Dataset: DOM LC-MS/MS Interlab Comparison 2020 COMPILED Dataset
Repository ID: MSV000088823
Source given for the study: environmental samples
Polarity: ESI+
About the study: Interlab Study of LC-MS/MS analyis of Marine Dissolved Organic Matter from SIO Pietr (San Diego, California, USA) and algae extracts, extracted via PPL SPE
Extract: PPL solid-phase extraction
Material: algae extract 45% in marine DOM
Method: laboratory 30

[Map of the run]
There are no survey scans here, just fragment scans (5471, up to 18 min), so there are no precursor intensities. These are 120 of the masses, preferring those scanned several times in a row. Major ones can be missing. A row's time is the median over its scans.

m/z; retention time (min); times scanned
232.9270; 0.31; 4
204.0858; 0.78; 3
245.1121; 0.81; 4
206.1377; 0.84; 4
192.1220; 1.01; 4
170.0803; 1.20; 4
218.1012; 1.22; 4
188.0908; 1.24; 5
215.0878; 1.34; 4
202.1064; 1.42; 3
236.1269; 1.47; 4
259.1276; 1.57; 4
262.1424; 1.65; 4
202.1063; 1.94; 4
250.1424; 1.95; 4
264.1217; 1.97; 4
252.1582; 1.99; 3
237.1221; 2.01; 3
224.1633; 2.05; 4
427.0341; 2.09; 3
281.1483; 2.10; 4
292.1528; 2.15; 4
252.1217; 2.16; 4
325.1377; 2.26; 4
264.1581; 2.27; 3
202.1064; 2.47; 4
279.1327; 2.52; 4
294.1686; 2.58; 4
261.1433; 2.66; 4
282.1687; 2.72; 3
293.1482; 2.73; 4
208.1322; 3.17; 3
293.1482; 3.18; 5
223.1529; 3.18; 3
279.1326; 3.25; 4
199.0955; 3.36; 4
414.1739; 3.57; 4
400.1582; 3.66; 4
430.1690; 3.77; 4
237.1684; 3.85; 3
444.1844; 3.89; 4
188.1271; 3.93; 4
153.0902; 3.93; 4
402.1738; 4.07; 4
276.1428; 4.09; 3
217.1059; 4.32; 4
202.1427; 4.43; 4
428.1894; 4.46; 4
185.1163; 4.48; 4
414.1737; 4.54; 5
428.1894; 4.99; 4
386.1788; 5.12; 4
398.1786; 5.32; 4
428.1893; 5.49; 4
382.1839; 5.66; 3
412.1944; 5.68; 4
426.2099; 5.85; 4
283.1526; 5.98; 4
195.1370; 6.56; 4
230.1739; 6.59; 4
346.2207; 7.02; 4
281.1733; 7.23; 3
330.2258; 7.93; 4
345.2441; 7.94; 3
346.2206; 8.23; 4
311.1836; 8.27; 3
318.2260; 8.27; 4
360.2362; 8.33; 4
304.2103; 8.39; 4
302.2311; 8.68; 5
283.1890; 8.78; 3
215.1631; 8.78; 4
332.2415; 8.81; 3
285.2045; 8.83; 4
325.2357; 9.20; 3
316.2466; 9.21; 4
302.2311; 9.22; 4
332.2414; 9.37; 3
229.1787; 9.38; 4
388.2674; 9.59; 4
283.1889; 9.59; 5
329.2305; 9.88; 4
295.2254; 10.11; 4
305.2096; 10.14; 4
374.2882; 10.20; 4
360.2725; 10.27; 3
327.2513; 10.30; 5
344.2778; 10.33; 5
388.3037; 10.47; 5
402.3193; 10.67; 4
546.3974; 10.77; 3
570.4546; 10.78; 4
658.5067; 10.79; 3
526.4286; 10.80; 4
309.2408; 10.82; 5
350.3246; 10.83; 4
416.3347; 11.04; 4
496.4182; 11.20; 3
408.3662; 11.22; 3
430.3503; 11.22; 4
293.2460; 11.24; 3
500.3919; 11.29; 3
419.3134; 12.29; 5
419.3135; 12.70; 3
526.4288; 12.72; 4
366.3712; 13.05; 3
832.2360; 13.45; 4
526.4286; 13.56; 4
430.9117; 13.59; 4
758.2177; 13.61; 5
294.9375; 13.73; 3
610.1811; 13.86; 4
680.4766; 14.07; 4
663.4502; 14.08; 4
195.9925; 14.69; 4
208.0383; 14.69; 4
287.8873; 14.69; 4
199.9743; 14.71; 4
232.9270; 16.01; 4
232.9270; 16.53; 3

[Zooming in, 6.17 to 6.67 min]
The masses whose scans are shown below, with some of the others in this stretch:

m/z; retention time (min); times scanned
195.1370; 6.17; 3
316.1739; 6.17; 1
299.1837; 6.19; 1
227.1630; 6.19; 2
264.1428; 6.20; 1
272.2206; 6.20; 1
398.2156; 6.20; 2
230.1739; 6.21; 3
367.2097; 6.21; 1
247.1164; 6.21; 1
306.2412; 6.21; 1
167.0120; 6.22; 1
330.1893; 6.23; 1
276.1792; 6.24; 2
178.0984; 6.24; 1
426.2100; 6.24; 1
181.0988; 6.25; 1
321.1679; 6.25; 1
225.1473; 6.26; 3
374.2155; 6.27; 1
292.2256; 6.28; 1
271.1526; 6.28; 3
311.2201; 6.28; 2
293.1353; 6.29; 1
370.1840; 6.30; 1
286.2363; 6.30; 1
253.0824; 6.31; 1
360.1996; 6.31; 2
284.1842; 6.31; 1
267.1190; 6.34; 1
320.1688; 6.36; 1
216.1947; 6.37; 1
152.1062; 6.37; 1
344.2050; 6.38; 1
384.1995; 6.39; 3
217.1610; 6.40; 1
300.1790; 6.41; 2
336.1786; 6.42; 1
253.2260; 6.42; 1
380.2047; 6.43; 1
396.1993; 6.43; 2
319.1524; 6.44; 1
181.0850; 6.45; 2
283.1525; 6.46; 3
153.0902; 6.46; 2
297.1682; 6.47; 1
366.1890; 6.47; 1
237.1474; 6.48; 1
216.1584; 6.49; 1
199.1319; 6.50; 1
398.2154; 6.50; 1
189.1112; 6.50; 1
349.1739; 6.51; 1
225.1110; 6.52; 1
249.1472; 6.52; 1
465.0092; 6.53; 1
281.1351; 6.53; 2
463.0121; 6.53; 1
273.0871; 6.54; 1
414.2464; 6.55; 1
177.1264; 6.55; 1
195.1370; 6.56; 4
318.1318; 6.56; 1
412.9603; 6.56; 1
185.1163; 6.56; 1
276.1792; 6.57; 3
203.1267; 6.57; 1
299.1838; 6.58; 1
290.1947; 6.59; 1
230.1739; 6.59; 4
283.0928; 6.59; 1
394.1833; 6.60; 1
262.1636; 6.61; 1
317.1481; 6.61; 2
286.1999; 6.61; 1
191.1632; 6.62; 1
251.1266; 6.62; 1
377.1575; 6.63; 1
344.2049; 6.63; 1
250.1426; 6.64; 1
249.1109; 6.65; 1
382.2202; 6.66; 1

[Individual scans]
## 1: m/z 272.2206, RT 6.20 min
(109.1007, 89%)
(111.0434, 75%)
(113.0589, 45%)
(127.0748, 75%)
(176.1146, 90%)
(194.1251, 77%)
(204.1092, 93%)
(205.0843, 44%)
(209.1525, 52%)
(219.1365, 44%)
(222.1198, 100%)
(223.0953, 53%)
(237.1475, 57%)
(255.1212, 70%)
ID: Ion C15H30NO3+, likely [M+NH4]+ of C15H26O3; structure open.

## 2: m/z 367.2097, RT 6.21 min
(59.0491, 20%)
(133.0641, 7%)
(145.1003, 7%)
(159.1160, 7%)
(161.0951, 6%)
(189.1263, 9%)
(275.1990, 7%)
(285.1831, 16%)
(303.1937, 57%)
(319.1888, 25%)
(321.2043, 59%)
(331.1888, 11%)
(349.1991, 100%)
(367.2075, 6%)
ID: Ion formula C20H31O6+; adduct and structure open.
Fragment ions:
- 59.0491 C3H7O+
- 133.0641 C9H9O+
- 145.1003 C11H13+
- 159.1160 C12H15+
- 161.0951 C11H13O+
- 189.1263 C13H17O+
- 275.1990 C18H27O2+ (C2H4O4 lost)
- 285.1831 C19H25O2+
- 303.1937 C19H27O3+ (CH2O2 + H2O lost)
- 319.1888 C19H27O4+ (CH4O2 lost)
- 321.2043 C19H29O4+ (CH2O2 lost)
- 331.1888 C20H27O4+ (2 H2O lost)
- 349.1991 C20H29O5+ (H2O lost)
- 367.2075 C20H31O6+ (precursor)

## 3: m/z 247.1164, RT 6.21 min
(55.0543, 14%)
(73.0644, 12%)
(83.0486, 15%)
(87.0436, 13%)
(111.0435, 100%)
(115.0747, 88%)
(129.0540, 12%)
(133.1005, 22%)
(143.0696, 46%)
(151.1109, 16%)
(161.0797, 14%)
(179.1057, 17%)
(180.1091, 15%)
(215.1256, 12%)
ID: Ion C11H19O6+, likely [M+H]+ of C11H18O6; structure open.
Fragment ions:
- 55.0543 C4H7+
- 73.0644 C4H9O+
- 83.0486 C5H7O+
- 87.0436 C4H7O2+
- 111.0435 C6H7O2+
- 115.0747 C6H11O2+
- 129.0540 C6H9O3+
- 133.1005 C10H13+
- 143.0696 C7H11O3+
- 151.1109 C10H15O+ (CH4O5 lost)
- 161.0797 C7H13O4+ (C4H6O2 lost)

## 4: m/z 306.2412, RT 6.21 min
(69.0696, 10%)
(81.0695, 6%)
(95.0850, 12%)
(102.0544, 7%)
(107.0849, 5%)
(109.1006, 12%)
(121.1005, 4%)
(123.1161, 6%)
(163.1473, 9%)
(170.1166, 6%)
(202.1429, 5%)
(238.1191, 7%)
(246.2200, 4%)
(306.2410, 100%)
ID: Ion formula C19H32NO2+; adduct and structure open.
Fragment ions:
- 69.0696 C5H9+
- 81.0695 C6H9+
- 95.0850 C7H11+
- 102.0544 C4H8NO2+
- 107.0849 C8H11+
- 109.1006 C8H13+
- 121.1005 C9H13+
- 123.1161 C9H15+
- 163.1473 C12H19+
- 170.1166 C9H16NO2+
- 246.2200 C17H28N+ (C2H4O2 lost)
- 306.2410 C19H32NO2+ (precursor)

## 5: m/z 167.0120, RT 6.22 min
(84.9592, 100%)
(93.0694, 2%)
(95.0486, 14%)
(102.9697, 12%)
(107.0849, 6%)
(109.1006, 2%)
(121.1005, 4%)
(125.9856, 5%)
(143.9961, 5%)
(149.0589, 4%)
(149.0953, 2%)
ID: Likely inorganic or metal-containing ion.

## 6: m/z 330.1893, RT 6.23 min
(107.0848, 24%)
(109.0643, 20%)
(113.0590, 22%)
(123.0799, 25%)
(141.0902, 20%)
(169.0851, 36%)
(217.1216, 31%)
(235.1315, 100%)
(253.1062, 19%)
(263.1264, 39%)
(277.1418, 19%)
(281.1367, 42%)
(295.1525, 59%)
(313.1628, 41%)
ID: Ion C16H28NO6+, likely [M+NH4]+ of C16H24O6; structure open.
Fragment ions:
- 107.0848 C8H11+
- 109.0643 C7H9O+
- 113.0590 C6H9O2+
- 123.0799 C8H11O+
- 141.0902 C8H13O2+
- 169.0851 C9H13O3+
- 217.1216 C14H17O2+
- 235.1315 C14H19O3+
- 253.1062 C13H17O5+
- 263.1264 C15H19O4+
- 277.1418 C16H21O4+ (2 H2O + NH3 lost)
- 281.1367 C15H21O5+
- 295.1525 C16H23O5+ (H2O + NH3 lost)
- 313.1628 C16H25O6+ (NH3 lost)

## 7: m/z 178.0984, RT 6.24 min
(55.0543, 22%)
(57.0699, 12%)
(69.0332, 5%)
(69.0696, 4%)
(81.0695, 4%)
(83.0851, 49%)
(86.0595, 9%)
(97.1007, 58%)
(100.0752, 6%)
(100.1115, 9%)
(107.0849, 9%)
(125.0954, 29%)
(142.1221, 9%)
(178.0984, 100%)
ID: [M+H]+ of C8H16ClNO; a weak lead is 8-chlorooctanamide, NC(=O)CCCCCCCCl or something close to it. Likely class: Fatty Acyls.
Ranked candidates for C8H16ClNO [M+H]+:
- 8-chlorooctanamide, NC(=O)CCCCCCCCl: 0.37
- other: 0.63
Fragment ions:
- 55.0543 C4H7+
- 57.0699 C4H9+
- 69.0332 C4H5O+
- 69.0696 C5H9+
- 81.0695 C6H9+
- 83.0851 C6H11+ (C2H6ClNO lost)
- 86.0595 C4H8NO+ (C4H9Cl lost)
- 97.1007 C7H13+ (CH4ClNO lost)
- 100.0752 C5H10NO+ (C3H7Cl lost)
- 100.1115 C6H14N+ (C2H3ClO lost)
- 142.1221 C8H16NO+ (HCl lost)
- 178.0984 C8H17ClNO+ (precursor)

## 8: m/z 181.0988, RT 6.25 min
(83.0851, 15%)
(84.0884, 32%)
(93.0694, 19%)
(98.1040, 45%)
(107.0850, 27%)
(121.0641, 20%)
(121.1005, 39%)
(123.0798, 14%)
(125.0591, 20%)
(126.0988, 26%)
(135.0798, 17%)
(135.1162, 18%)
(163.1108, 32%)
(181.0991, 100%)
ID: Small ions: 107.0850 C8H11+, 93.0694 C7H9+. No confident formula. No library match.

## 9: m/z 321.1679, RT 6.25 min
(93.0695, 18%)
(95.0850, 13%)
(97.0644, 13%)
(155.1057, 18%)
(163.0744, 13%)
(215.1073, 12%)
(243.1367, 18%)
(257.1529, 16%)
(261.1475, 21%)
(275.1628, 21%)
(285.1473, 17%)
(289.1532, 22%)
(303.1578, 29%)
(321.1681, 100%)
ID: Ion formula C18H25O5+; adduct and structure open.
Fragment ions:
- 93.0695 C7H9+
- 95.0850 C7H11+
- 97.0644 C6H9O+
- 155.1057 C9H15O2+
- 163.0744 C10H11O2+
- 243.1367 C16H19O2+ (C2H6O3 lost)
- 257.1529 C17H21O2+ (CH2O2 + H2O lost)
- 261.1475 C16H21O3+ (C2H4O2 lost)
- 275.1628 C17H23O3+ (CH2O2 lost)
- 285.1473 C18H21O3+ (2 H2O lost)
- 303.1578 C18H23O4+ (H2O lost)
- 321.1681 C18H25O5+ (precursor)

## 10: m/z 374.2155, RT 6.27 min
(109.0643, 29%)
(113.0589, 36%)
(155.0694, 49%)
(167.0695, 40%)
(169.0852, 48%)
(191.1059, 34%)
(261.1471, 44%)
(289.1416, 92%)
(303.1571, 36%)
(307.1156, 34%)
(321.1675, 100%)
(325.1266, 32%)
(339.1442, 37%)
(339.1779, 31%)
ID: Best ion formula, uncertain: C18H32NO7+.
Ranked candidates for C18H28O7 [M+NH4]+:
- CC(=O)CCCC(C)C(O)C1OC(C2(C)CCC(=O)O2)CC1C(=O)O: 0.13
- other: 0.87
Fragment ions:
- 109.0643 C7H9O+
- 113.0589 C6H9O2+
- 155.0694 C8H11O3+
- 167.0695 C9H11O3+
- 169.0852 C9H13O3+
- 191.1059 C12H15O2+
- 261.1471 C16H21O3+
- 289.1416 C17H21O4+
- 303.1571 C18H23O4+
- 321.1675 C18H25O5+ (2 H2O + NH3 lost)
- 339.1779 C18H27O6+ (H2O + NH3 lost)

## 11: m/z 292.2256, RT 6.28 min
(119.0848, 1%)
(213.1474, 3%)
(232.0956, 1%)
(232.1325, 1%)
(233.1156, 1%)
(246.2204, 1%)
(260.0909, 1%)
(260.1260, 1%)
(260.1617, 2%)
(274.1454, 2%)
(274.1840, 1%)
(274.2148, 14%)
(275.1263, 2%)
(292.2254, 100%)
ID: Ion C18H30NO2+, likely [M+H]+ of C18H29NO2; structure open.
Fragment ions:
- 119.0848 C9H11+
- 246.2204 C17H28N+ (CH2O2 lost)
- 274.2148 C18H28NO+ (H2O lost)
- 292.2254 C18H30NO2+ (precursor)

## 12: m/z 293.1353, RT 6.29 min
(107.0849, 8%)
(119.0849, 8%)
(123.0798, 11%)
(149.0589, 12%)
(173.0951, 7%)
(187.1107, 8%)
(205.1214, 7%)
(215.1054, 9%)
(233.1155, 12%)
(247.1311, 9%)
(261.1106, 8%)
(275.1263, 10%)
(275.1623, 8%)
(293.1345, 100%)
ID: Ion formula C14H22NaO5+; adduct and structure open. Another ion of the same compound would help confirm this.
Fragment ions:
- 107.0849 C8H11+
- 119.0849 C9H11+
- 123.0798 C8H11O+
- 149.0589 C9H9O2+
- 173.0951 C12H13O+
- 187.1107 C13H15O+
- 205.1214 C13H17O2+
- 215.1054 C14H15O2+
- 233.1155 C14H17O3+
- 293.1345 C14H22NaO5+ (precursor)

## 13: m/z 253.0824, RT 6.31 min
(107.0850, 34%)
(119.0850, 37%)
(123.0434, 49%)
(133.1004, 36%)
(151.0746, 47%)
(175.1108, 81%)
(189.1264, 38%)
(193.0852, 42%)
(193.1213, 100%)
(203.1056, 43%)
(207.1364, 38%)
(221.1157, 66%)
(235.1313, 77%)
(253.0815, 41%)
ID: Best ion formula, uncertain: C11H18KO4+. Another ion of the same compound would help confirm this.
Fragment ions:
- 107.0850 C8H11+
- 119.0850 C9H11+
- 123.0434 C7H7O2+
- 133.1004 C10H13+
- 151.0746 C9H11O2+
- 253.0815 C11H18KO4+ (precursor)

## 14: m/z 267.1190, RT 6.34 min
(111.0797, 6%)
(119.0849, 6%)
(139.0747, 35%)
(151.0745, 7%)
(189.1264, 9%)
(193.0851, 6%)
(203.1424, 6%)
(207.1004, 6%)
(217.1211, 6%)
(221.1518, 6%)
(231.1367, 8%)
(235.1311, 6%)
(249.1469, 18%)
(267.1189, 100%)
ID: Best ion formula, uncertain: C12H20NaO5+.
Fragment ions:
- 111.0797 C7H11O+
- 119.0849 C9H11+
- 139.0747 C8H11O2+
- 151.0745 C9H11O2+
- 193.0851 C11H13O3+
- 207.1004 C12H15O3+
- 267.1189 C12H20NaO5+ (precursor)

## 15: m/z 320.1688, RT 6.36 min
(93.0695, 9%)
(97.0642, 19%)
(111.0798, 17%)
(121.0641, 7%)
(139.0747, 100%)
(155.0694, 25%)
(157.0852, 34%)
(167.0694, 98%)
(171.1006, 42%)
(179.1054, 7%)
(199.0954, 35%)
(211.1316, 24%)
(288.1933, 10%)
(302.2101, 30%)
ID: Ion C14H26NO7+, likely [M+NH4]+ of C14H22O7; structure open.
Fragment ions:
- 93.0695 C7H9+
- 97.0642 C6H9O+
- 111.0798 C7H11O+
- 121.0641 C8H9O+
- 139.0747 C8H11O2+
- 155.0694 C8H11O3+
- 157.0852 C8H13O3+
- 167.0694 C9H11O3+
- 171.1006 C9H15O3+
- 179.1054 C11H15O2+
- 199.0954 C10H15O4+
- 211.1316 C12H19O3+

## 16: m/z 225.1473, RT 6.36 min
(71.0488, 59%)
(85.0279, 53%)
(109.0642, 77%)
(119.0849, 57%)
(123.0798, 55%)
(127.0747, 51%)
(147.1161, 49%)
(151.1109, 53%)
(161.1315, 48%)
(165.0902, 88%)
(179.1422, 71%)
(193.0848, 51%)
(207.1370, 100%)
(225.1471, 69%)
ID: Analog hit: 3-[4-methyl-1-(2-methylpropanoyl)-3-oxocyclohexyl]butanoic acid | CC(C)C(=O)C1(C(C)CC(=O)O)CCC(C)C(=O)C1 | [M+H-H2O]+ | delta -26.0157 | -C2H2. Ion formula C13H21O3+. The formula is firmer than the structure.
Fragment ions:
- 71.0488 C4H7O+
- 109.0642 C7H9O+
- 119.0849 C9H11+
- 123.0798 C8H11O+
- 147.1161 C11H15+ (C2H6O3 lost)
- 151.1109 C10H15O+ (C3H6O2 lost)
- 161.1315 C12H17+ (CH2O2 + H2O lost)
- 165.0902 C10H13O2+ (C3H8O lost)
- 179.1422 C12H19O+ (CH2O2 lost)
- 207.1370 C13H19O2+ (H2O lost)
- 225.1471 C13H21O3+ (precursor)

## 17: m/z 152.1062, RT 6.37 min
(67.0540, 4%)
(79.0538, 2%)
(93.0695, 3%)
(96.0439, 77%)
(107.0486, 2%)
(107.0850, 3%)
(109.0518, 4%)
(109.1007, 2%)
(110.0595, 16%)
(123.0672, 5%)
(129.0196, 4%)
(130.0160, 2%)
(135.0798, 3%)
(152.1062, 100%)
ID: Ion C9H14NO+, likely [M+H]+ of C9H13NO; structure open.
Fragment ions:
- 67.0540 C5H7+ (C4H7NO lost)
- 96.0439 C5H6NO+ (C4H8 lost)
- 107.0850 C8H11+ (CH3NO lost)
- 110.0595 C6H8NO+ (C3H6 lost)
- 152.1062 C9H14NO+ (precursor)

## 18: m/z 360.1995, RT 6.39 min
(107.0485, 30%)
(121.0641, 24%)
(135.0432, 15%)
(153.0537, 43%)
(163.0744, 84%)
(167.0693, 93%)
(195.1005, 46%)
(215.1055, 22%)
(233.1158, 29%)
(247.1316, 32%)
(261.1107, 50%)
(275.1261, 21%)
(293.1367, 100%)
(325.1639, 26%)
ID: Ion C17H30NO7+, likely [M+NH4]+ of C17H26O7; structure open.
Fragment ions:
- 107.0485 C7H7O+
- 121.0641 C8H9O+
- 135.0432 C8H7O2+
- 153.0537 C8H9O3+
- 163.0744 C10H11O2+
- 167.0693 C9H11O3+
- 195.1005 C11H15O3+
- 215.1055 C14H15O2+
- 233.1158 C14H17O3+
- 247.1316 C15H19O3+
- 261.1107 C15H17O4+
- 275.1261 C16H19O4+
- 293.1367 C16H21O5+

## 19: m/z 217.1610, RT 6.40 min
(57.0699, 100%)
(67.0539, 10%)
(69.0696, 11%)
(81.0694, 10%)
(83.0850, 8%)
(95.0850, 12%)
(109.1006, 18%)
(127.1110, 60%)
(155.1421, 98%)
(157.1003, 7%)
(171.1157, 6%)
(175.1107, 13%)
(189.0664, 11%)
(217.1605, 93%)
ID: Best ion formula, uncertain: C12H25OS+.
Fragment ions:
- 57.0699 C4H9+
- 67.0539 C5H7+
- 69.0696 C5H9+
- 81.0694 C6H9+
- 83.0850 C6H11+
- 95.0850 C7H11+
- 109.1006 C8H13+
- 127.1110 C8H15O+ (C4H10S lost)
- 155.1421 C10H19O+ (C2H6S lost)
- 217.1605 C12H25OS+ (precursor)

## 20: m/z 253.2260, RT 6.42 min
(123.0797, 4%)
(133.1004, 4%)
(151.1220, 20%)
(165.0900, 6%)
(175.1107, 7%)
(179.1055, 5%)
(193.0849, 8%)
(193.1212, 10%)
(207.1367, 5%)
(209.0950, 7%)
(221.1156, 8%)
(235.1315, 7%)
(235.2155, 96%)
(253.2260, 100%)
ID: Ion C15H29N2O+, likely [M+H]+ of C15H28N2O; structure open. A better scan would help confirm this.
Fragment ions:
- 123.0797 C8H11O+
- 133.1004 C10H13+
- 151.1220 C9H15N2+
- 235.2155 C15H27N2+ (H2O lost)
- 253.2260 C15H29N2O+ (precursor)

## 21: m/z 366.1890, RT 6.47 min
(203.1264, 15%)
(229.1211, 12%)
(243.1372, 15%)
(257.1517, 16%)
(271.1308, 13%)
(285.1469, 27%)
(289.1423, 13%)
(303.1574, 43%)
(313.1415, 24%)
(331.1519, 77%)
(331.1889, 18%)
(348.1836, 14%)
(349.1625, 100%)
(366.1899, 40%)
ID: Ion C19H28NO6+, likely [M+NH4]+ of C19H24O6; structure open.
Fragment ions:
- 203.1264 C10H19O4+
- 229.1211 C15H17O2+
- 243.1372 C16H19O2+
- 257.1517 C17H21O2+
- 271.1308 C17H19O3+
- 285.1469 C18H21O3+
- 289.1423 C17H21O4+ (C2H7NO2 lost)
- 303.1574 C18H23O4+ (CH5NO2 lost)
- 313.1415 C19H21O4+ (2 H2O + NH3 lost)
- 331.1519 C19H23O5+ (H2O + NH3 lost)
- 349.1625 C19H25O6+ (NH3 lost)
- 366.1899 C19H28NO6+ (precursor)

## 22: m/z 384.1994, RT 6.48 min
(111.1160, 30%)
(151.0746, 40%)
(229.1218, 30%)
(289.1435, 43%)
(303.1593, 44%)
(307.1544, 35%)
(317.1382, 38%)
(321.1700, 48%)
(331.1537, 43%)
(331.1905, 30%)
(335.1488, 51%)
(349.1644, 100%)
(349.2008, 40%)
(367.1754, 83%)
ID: Ion formula C19H30NO7+; adduct and structure open. A better scan would help confirm this.

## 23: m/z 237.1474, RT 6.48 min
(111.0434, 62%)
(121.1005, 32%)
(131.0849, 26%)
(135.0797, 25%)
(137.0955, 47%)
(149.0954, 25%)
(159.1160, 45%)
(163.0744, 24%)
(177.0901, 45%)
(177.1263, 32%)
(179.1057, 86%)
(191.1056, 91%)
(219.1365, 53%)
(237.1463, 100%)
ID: Ion formula C14H21O3+; adduct and structure open.
Fragment ions:
- 111.0434 C6H7O2+
- 121.1005 C9H13+
- 131.0849 C10H11+
- 135.0797 C9H11O+
- 137.0955 C9H13O+
- 149.0954 C10H13O+ (C4H8O2 lost)
- 159.1160 C12H15+ (C2H6O3 lost)
- 163.0744 C10H11O2+ (C4H10O lost)
- 177.0901 C11H13O2+ (C3H8O lost)
- 177.1263 C12H17O+ (C2H4O2 lost)
- 179.1057 C11H15O2+ (C3H6O lost)
- 191.1056 C12H15O2+ (C2H6O lost)
- 219.1365 C14H19O2+ (H2O lost)
- 237.1463 C14H21O3+ (precursor)

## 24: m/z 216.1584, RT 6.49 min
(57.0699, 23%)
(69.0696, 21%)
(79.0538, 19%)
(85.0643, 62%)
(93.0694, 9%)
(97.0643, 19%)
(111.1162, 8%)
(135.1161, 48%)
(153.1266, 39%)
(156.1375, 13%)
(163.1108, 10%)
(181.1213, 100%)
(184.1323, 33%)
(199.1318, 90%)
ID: Ion formula C11H22NO3+; adduct and structure open. Likely class: Lactones.
Fragment ions:
- 57.0699 C4H9+
- 69.0696 C5H9+
- 79.0538 C6H7+
- 85.0643 C5H9O+
- 93.0694 C7H9+
- 97.0643 C6H9O+
- 111.1162 C8H15+
- 135.1161 C10H15+
- 153.1266 C10H17O+ (CH5NO2 lost)
- 156.1375 C9H18NO+ (C2H4O2 lost)
- 163.1108 C11H15O+ (2 H2O + NH3 lost)
- 181.1213 C11H17O2+ (H2O + NH3 lost)
- 184.1323 C10H18NO2+ (CH4O lost)
- 199.1318 C11H19O3+ (NH3 lost)

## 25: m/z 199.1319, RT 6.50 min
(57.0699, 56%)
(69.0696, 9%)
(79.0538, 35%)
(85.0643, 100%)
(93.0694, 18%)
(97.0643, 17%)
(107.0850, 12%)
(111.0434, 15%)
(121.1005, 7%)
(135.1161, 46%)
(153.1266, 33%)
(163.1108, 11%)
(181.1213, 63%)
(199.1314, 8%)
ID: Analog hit: 2-((1S)-1-Hydroxypentyl)-4-methoxy-2,3-dihydropyran-6-one | CCCCC(O)C1CC(OC)=CC(=O)O1 | [M+H]+ | delta -15.9949 | -O. Likely C11H18O3, observed as [M+H]+. Reads as one oxygen fewer (a deoxy form). Treat the relationship as a lead only.
Fragment ions:
- 57.0699 C4H9+
- 69.0696 C5H9+
- 79.0538 C6H7+
- 85.0643 C5H9O+
- 93.0694 C7H9+
- 97.0643 C6H9O+
- 107.0850 C8H11+ (C3H8O3 lost)
- 111.0434 C6H7O2+ (C5H12O lost)
- 121.1005 C9H13+ (C2H6O3 lost)
- 135.1161 C10H15+ (CH2O2 + H2O lost)
- 153.1266 C10H17O+ (CH2O2 lost)
- 163.1108 C11H15O+ (2 H2O lost)
- 181.1213 C11H17O2+ (H2O lost)
- 199.1314 C11H19O3+ (precursor)

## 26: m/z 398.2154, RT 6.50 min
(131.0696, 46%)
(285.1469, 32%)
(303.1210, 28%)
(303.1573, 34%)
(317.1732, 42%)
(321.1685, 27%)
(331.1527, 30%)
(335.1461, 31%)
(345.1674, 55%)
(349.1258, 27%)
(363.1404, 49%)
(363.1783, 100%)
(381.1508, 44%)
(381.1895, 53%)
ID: Ion C20H32NO7+, likely [M+NH4]+ of C20H28O7; structure open.
Fragment ions:
- 131.0696 C6H11O3+
- 285.1469 C18H21O3+
- 303.1210 C17H19O5+
- 303.1573 C18H23O4+
- 317.1732 C19H25O4+
- 321.1685 C18H25O5+ (C2H7NO2 lost)
- 331.1527 C19H23O5+
- 345.1674 C20H25O5+ (2 H2O + NH3 lost)
- 363.1783 C20H27O6+ (H2O + NH3 lost)
- 381.1895 C20H29O7+ (NH3 lost)

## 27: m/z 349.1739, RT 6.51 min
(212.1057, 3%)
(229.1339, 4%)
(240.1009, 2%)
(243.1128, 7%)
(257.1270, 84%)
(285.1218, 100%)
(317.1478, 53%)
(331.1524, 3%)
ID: Ion C18H25N2O5+, likely [M+H]+ of C18H24N2O5; structure open.
Fragment ions:
- 257.1270 C15H17N2O2+ (C3H8O3 lost)
- 285.1218 C16H17N2O3+
- 317.1478 C17H21N2O4+ (CH4O lost)

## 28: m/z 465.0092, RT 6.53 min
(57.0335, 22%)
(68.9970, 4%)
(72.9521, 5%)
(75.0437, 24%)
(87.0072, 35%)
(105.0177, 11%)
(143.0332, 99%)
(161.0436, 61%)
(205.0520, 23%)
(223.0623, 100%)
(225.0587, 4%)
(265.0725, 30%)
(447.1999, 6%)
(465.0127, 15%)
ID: Small ions: 161.0436 C6H9O5+, 143.0332 C6H7O4+, 105.0177 C3H5O4+, 87.0072 C3H3O3+, 75.0437 C3H7O2+, 57.0335 C3H5O+. Candidate ion formulas, none certain: C11H17N2O14S2+, score 0.10. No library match.

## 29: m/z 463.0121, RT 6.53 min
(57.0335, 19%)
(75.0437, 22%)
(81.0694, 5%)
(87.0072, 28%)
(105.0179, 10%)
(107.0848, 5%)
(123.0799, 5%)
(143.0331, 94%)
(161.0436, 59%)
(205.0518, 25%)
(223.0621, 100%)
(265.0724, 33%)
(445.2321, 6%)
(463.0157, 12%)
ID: Small ions: 161.0436 C6H9O5+, 143.0331 C6H7O4+, 107.0848 C8H11+, 105.0179 C3H5O4+, 87.0072 C3H3O3+, 75.0437 C3H7O2+, 57.0335 C3H5O+. No confident formula. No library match.

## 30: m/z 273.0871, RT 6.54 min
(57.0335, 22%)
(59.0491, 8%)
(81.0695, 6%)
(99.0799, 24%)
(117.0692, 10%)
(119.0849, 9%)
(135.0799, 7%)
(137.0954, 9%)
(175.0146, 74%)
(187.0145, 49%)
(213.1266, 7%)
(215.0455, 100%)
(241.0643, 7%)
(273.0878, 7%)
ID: Best ion formula, uncertain: C12H18O5P+. A better scan would help confirm this.
Fragment ions:
- 57.0335 C3H5O+
- 59.0491 C3H7O+
- 81.0695 C6H9+
- 99.0799 C6H11O+
- 117.0692 C9H9+
- 119.0849 C9H11+
- 135.0799 C9H11O+
- 137.0954 C9H13O+
- 175.0146 C6H8O4P+ (C6H10O lost)
- 187.0145 C7H8O4P+ (C5H10O lost)
- 215.0455 C9H12O4P+ (C3H6O lost)
- 273.0878 C12H18O5P+ (precursor)

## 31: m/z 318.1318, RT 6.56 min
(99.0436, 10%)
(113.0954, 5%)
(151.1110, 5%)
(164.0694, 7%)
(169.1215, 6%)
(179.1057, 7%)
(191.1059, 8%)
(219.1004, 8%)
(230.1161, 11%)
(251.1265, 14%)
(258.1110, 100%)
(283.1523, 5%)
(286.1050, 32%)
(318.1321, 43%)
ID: Ion formula C17H20NO5+; adduct and structure open.
Fragment ions:
- 99.0436 C5H7O2+
- 113.0954 C7H13O+
- 151.1110 C10H15O+
- 164.0694 C9H10NO2+
- 179.1057 C11H15O2+
- 191.1059 C12H15O2+
- 219.1004 C13H15O3+ (C4H5NO2 lost)
- 230.1161 C14H16NO2+ (C3H4O3 lost)
- 251.1265 C14H19O4+ (C3HNO lost)
- 258.1110 C15H16NO3+ (C2H4O2 lost)
- 286.1050 C16H16NO4+ (CH4O lost)
- 318.1321 C17H20NO5+ (precursor)

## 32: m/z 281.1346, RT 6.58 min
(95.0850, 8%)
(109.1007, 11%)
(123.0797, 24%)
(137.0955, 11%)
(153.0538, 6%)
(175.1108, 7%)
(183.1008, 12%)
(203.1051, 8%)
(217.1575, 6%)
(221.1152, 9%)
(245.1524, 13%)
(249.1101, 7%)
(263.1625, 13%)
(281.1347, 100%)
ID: Ion formula C13H22NaO5+; adduct and structure open. Another ion of the same compound would help confirm this.
Fragment ions:
- 95.0850 C7H11+
- 109.1007 C8H13+
- 123.0797 C8H11O+
- 137.0955 C9H13O+
- 153.0538 C8H9O3+
- 175.1108 C12H15O+
- 183.1008 C10H15O3+ (C3H7NaO2 lost)
- 203.1051 C13H15O2+
- 221.1152 C13H17O3+
- 281.1347 C13H22NaO5+ (precursor)

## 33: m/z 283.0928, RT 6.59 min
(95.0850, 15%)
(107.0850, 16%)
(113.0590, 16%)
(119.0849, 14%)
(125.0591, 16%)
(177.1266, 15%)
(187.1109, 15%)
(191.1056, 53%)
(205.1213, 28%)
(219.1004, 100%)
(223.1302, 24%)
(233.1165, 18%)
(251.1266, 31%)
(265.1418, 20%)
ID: Ion formula C15H16NaO4+; adduct and structure open. Another ion of the same compound would help confirm this.
Fragment ions:
- 95.0850 C7H11+
- 107.0850 C8H11+
- 113.0590 C6H9O2+
- 119.0849 C9H11+
- 125.0591 C7H9O2+
- 187.1109 C13H15O+ (C2HNaO3 lost)
- 191.1056 C12H15O2+ (C3HNaO2 lost)
- 219.1004 C13H15O3+ (C2HNaO lost)

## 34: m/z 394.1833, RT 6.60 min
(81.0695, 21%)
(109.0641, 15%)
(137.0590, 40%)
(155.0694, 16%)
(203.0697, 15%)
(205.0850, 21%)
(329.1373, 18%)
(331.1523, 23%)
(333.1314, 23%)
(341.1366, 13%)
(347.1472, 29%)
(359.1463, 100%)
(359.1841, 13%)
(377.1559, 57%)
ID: Ion C20H28NO7+, likely [M+NH4]+ of C20H24O7; structure open.
Fragment ions:
- 81.0695 C6H9+
- 109.0641 C7H9O+
- 137.0590 C8H9O2+
- 155.0694 C8H11O3+
- 203.0697 C12H11O3+
- 205.0850 C12H13O3+
- 329.1373 C19H21O5+
- 331.1523 C19H23O5+ (CH5NO2 lost)
- 333.1314 C18H21O6+ (C2H7NO lost)
- 341.1366 C20H21O5+ (2 H2O + NH3 lost)
- 347.1472 C19H23O6+ (CH5NO lost)
- 359.1463 C20H23O6+ (H2O + NH3 lost)

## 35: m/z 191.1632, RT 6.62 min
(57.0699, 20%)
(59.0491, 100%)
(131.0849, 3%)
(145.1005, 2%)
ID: Ion C10H23O3+, likely [M+H]+ of C10H22O3; structure open. Likely class: Organooxygen compounds.
Ranked candidates for C10H22O3 [M+H]+:
- 1-(1-butoxypropan-2-yloxy)propan-2-ol, CCCCOCC(C)OCC(C)O: 0.24
- 2-(2-butoxypropoxy)propan-1-ol, CCCCOC(C)COC(C)CO: 0.05
- 3-(3-butoxypropoxy)propan-1-ol, CCCCOCCCOCCCO (in silico): 0.03
- other: 0.68
Fragment ions:
- 57.0699 C4H9+
- 59.0491 C3H7O+

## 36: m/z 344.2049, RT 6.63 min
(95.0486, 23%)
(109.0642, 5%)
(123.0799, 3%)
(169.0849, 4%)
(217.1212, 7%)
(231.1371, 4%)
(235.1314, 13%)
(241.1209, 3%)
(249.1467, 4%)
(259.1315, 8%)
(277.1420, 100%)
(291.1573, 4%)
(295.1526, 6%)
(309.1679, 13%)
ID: Ion C17H30NO6+, likely [M+NH4]+ of C17H26O6; structure open.
Fragment ions:
- 95.0486 C6H7O+
- 109.0642 C7H9O+
- 217.1212 C14H17O2+
- 235.1314 C14H19O3+
- 259.1315 C16H19O3+
- 277.1420 C16H21O4+
- 291.1573 C17H23O4+ (2 H2O + NH3 lost)
- 295.1526 C16H23O5+
- 309.1679 C17H25O5+ (H2O + NH3 lost)

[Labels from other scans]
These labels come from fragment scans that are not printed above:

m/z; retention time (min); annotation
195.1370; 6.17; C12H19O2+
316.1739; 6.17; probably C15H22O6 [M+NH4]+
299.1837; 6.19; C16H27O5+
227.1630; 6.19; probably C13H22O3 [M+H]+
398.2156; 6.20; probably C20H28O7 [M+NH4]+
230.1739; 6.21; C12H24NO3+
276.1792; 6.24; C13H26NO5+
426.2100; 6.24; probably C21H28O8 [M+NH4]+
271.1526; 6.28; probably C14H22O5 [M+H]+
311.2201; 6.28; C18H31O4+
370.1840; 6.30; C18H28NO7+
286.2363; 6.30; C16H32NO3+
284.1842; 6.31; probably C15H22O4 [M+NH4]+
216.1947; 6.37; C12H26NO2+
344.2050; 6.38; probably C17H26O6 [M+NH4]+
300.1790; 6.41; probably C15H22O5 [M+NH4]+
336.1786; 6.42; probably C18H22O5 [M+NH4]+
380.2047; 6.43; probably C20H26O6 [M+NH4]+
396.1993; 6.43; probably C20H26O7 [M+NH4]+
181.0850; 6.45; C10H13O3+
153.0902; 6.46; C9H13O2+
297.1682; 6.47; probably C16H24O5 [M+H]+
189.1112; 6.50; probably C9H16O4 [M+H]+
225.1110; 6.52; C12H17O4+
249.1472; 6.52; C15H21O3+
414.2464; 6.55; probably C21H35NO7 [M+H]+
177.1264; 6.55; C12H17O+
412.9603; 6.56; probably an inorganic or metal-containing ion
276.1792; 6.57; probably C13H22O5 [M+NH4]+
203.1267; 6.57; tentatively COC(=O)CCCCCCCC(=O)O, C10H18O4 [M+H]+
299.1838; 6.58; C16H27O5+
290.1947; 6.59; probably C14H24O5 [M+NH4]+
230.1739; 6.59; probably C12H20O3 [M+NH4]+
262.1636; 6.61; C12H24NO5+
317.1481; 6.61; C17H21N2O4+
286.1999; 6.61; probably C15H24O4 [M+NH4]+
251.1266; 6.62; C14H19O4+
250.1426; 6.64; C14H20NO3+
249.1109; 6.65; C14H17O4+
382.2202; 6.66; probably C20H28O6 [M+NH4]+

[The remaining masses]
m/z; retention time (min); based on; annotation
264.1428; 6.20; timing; probably [M+NH4]+ of the molecule that gives 247.1164 (C11H18O6)
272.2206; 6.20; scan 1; probably C15H26O3 [M+NH4]+
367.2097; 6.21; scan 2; C20H31O6+
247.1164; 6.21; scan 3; probably C11H18O6 [M+H]+
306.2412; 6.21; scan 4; C19H32NO2+
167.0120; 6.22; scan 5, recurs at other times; probably an inorganic or metal-containing ion (perhaps background, or a peak's tail)
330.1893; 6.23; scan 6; probably C16H24O6 [M+NH4]+
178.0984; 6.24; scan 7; tentatively 8-chlorooctanamide or an isomer, C8H16ClNO [M+H]+
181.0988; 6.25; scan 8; unlabelled
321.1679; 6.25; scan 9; C18H25O5+
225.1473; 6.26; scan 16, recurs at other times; C13H21O3+ (perhaps background, or a peak's tail)
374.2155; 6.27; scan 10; tentatively C18H32NO7+
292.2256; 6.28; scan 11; probably C18H29NO2 [M+H]+
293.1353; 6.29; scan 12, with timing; probably [M+Na]+ of the molecule that gives 271.1526 (C14H22O5)
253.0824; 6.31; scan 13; tentatively C11H18KO4+
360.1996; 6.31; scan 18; probably C17H26O7 [M+NH4]+
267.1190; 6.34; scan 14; tentatively C12H20NaO5+
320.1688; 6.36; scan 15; probably C14H22O7 [M+NH4]+
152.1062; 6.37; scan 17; probably C9H13NO [M+H]+
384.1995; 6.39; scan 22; probably C19H30NO7+
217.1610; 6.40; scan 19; tentatively C12H25OS+
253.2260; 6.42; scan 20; probably C15H28N2O [M+H]+
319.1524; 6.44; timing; probably [M+H]+ of the molecule that gives 336.1786 (C18H22O5)
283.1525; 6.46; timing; probably [M+H]+ of the molecule that gives 300.1790 (C15H22O5)
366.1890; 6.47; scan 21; probably C19H24O6 [M+NH4]+
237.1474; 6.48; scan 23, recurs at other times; C14H21O3+ (perhaps background, or a peak's tail)
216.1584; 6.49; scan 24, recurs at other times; C11H22NO3+ (perhaps background, or a peak's tail)
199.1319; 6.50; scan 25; probably C11H18O3 [M+H]+
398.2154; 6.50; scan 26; probably C20H28O7 [M+NH4]+
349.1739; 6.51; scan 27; probably C18H24N2O5 [M+H]+
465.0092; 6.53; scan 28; unlabelled
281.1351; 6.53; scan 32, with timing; probably [M+Na]+ of the molecule that gives 276.1792 (C13H22O5)
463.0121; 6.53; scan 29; unlabelled
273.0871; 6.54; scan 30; tentatively C12H18O5P+
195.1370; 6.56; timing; probably [M+H-H2O]+ of the molecule that gives 230.1739 (C12H20O3)
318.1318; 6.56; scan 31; C17H20NO5+
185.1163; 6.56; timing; probably [M+H-H2O]+ of the molecule that gives 203.1267 (tentatively COC(=O)CCCCCCCC(=O)O)
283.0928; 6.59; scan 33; probably C15H16NaO4+
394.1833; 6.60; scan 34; probably C20H24O7 [M+NH4]+
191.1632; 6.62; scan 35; probably C10H22O3 [M+H]+
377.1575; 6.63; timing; probably [M+H]+ of the molecule that gives 394.1833 (C20H24O7)
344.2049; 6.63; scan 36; probably C17H26O6 [M+NH4]+

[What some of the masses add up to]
- At 6.21 min, 2 masses probably come from one molecule, C11H18O6: 247.1164 [M+H]+ and 264.1428 [M+NH4]+.
- At 6.28 min, 2 masses probably come from one molecule, C14H22O5: 271.1526 [M+H]+ and 293.1353 [M+Na]+.
- At 6.41 min, 2 masses probably come from one molecule, C15H22O5: 300.1790 [M+NH4]+ and 283.1525 [M+H]+.
- At 6.42 min, 2 masses probably come from one molecule, C18H22O5: 336.1786 [M+NH4]+ and 319.1524 [M+H]+.
- At 6.57 min, 2 masses probably come from one molecule, C13H22O5: 276.1792 [M+NH4]+ and 281.1351 [M+Na]+.
- At 6.57 min, 2 masses probably come from one molecule, tentatively COC(=O)CCCCCCCC(=O)O (C10H18O4): 203.1267 [M+H]+ and 185.1163 [M+H-H2O]+.
- At 6.59 min, 2 masses probably come from one molecule, C12H20O3: 230.1739 [M+NH4]+ and 195.1370 [M+H-H2O]+.
- At 6.60 min, 2 masses probably come from one molecule, C20H24O7: 394.1833 [M+NH4]+ and 377.1575 [M+H]+.